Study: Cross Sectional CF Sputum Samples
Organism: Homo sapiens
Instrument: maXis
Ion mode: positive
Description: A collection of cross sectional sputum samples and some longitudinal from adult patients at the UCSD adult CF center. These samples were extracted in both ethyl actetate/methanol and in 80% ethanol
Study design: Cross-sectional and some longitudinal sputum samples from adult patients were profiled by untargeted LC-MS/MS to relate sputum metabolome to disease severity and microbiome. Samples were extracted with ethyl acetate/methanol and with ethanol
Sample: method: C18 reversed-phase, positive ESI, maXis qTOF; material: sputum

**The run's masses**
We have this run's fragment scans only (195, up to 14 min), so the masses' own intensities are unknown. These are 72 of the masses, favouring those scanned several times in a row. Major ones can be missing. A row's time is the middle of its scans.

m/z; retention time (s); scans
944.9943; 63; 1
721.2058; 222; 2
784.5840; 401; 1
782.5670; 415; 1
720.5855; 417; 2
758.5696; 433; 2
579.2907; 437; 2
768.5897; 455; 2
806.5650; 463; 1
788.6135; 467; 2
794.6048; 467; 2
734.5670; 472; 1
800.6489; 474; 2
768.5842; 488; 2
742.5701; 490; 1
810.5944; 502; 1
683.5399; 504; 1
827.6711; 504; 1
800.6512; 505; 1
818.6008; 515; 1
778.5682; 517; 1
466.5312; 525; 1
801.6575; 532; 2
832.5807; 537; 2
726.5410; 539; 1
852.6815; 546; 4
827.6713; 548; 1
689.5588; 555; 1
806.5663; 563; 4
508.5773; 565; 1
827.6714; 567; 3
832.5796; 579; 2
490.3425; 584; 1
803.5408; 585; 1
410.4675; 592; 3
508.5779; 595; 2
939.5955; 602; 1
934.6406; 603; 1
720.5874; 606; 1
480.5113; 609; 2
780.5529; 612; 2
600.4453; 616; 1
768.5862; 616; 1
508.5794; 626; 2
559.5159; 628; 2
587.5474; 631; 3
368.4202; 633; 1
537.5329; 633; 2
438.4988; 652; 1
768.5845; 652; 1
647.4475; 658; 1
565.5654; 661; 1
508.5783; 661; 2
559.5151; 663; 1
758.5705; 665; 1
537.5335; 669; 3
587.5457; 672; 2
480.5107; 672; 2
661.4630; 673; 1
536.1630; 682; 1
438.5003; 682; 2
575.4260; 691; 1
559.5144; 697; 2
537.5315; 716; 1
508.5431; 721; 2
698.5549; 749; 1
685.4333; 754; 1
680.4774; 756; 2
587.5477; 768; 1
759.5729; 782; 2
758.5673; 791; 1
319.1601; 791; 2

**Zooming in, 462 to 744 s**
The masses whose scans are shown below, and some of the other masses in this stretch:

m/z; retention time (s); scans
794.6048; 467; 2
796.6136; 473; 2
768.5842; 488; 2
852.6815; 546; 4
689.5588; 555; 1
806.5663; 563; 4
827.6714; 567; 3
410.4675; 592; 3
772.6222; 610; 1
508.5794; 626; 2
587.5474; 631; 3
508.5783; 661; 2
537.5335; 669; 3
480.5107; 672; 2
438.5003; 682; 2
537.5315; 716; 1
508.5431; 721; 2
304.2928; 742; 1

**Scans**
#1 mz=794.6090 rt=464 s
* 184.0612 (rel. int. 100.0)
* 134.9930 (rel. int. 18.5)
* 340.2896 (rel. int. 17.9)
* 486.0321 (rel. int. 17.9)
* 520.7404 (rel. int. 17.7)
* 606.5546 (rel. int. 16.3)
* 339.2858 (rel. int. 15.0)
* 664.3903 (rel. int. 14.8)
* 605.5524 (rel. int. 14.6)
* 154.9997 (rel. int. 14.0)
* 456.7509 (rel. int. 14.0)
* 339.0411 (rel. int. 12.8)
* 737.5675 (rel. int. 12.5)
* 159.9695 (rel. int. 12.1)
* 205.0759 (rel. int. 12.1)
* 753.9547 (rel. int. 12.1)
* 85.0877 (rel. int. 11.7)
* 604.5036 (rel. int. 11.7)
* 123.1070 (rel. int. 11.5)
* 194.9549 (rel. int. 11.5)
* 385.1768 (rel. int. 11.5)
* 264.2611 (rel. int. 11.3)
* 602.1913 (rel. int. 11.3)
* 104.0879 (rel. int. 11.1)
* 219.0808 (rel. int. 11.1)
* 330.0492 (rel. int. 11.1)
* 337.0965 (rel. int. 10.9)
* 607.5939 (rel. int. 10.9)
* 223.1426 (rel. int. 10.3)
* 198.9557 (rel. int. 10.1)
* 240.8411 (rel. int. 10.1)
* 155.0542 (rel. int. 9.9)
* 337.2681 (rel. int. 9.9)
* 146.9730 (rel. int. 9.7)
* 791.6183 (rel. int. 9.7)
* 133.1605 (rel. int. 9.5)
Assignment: Composition C46H85NO7P+; not identified further. This scan alone may not settle the call.

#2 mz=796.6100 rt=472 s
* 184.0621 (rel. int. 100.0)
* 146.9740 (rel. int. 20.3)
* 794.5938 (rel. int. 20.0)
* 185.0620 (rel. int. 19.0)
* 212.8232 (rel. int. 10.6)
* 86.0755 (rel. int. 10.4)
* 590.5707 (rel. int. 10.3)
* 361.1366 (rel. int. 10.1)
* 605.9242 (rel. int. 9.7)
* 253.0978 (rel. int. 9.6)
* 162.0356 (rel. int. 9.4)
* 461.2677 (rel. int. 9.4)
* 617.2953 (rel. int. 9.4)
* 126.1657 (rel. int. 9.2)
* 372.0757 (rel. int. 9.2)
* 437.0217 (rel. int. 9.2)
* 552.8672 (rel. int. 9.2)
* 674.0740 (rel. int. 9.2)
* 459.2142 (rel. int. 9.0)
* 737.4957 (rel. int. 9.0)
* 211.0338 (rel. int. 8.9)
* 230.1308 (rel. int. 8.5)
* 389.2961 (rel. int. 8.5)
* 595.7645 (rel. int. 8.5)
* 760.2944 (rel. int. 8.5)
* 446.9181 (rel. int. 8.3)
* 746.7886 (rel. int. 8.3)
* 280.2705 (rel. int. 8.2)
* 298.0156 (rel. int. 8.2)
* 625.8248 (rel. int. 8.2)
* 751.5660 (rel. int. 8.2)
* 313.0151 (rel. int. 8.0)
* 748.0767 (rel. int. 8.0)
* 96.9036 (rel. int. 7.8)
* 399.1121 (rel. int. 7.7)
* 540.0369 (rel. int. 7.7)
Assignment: Ion formula probably C46H85NO7P+. The selected precursor is its M+2 isotope peak.

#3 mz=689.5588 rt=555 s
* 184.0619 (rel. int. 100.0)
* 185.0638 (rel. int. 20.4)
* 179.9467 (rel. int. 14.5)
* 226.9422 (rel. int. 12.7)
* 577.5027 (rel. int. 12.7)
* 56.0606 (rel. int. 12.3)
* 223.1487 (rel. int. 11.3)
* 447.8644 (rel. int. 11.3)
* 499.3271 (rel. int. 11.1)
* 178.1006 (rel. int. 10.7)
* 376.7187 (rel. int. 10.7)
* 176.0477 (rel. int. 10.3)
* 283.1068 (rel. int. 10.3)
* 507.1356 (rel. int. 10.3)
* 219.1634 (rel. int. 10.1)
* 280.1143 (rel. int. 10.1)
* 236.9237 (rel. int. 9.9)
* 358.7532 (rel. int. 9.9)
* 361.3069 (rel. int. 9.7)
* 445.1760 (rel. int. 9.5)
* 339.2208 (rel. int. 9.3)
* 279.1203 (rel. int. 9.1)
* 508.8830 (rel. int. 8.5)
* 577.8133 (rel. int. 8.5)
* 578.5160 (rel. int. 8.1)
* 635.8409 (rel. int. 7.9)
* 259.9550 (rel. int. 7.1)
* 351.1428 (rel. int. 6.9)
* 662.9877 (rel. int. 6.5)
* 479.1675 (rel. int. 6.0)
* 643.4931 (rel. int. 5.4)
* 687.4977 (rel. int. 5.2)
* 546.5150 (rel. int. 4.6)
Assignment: Fragments: 577.5027 C32H70N2O4P+, 223.1487 C17H19+, 176.0477 C6H11NO3P+. Ion formula probably C38H78N2O6P+.

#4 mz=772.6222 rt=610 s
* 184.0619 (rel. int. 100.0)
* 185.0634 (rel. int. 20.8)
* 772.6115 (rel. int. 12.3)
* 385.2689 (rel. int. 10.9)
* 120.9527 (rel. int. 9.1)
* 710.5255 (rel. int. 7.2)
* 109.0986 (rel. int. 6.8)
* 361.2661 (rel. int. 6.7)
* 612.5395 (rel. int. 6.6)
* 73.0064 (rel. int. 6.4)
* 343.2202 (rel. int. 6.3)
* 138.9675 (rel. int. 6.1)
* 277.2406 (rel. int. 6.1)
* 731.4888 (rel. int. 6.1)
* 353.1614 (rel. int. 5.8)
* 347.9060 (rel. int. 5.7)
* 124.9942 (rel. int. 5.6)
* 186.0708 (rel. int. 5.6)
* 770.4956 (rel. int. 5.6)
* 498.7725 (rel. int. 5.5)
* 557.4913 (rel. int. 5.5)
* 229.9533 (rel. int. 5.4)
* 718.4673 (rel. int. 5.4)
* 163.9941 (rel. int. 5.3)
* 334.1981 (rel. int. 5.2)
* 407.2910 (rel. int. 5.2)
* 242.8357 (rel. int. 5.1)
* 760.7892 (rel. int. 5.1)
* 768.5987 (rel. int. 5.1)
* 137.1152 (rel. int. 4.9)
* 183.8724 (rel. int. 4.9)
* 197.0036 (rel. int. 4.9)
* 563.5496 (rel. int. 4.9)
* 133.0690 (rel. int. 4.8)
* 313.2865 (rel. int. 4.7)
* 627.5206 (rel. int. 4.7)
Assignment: Ion formula probably C44H87NO7P+. This scan alone may not settle the call.

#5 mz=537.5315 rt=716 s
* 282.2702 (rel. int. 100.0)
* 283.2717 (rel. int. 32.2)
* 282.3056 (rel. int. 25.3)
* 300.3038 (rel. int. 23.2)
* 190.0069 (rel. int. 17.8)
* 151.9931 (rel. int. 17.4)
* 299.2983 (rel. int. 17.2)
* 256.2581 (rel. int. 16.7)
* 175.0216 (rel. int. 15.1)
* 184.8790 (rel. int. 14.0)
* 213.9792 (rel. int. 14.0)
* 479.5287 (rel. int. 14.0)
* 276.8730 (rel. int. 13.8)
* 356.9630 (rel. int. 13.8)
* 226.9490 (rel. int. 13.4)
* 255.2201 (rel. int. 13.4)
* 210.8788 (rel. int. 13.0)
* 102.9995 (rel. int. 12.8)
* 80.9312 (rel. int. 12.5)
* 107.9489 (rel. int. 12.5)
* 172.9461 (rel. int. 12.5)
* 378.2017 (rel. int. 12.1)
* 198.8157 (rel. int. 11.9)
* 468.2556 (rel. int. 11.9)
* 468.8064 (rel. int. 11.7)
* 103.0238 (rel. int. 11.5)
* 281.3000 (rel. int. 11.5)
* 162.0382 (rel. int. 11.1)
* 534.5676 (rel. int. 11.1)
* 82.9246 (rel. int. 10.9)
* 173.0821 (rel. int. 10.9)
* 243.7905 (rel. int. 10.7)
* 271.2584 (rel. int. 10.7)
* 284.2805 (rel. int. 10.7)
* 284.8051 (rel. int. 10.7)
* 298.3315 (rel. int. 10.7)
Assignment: Ion formula probably C34H69N2O2+. This scan alone may not settle the call. Much of the strong signal is not assigned to this ion.

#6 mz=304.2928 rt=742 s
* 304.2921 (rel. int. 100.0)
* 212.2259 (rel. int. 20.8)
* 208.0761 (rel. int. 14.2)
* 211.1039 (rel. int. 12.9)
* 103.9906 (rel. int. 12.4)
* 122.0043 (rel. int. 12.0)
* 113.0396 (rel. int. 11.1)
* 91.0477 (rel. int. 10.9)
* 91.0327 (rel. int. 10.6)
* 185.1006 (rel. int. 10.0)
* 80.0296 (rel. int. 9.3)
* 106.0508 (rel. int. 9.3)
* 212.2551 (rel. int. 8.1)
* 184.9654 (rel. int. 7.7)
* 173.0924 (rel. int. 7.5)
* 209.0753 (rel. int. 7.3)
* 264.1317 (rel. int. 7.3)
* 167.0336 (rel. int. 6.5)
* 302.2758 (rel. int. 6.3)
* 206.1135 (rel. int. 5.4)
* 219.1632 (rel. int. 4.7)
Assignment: Formula: undetermined. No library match.

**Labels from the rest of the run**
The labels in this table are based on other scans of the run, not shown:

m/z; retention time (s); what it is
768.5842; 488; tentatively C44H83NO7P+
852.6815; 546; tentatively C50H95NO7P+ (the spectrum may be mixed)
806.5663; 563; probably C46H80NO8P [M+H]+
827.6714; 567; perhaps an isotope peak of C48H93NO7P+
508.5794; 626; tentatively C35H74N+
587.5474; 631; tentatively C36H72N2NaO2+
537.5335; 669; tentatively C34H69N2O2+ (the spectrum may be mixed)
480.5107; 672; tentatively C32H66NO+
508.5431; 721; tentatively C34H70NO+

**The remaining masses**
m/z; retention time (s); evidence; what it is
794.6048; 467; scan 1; probably C46H85NO7P+
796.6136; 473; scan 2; perhaps an isotope peak of C46H85NO7P+
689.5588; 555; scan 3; tentatively C38H78N2O6P+
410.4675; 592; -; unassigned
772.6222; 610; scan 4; tentatively C44H87NO7P+
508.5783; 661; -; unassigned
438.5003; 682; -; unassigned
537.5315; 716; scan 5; tentatively C34H69N2O2+ (the spectrum may be mixed)
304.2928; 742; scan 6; unassigned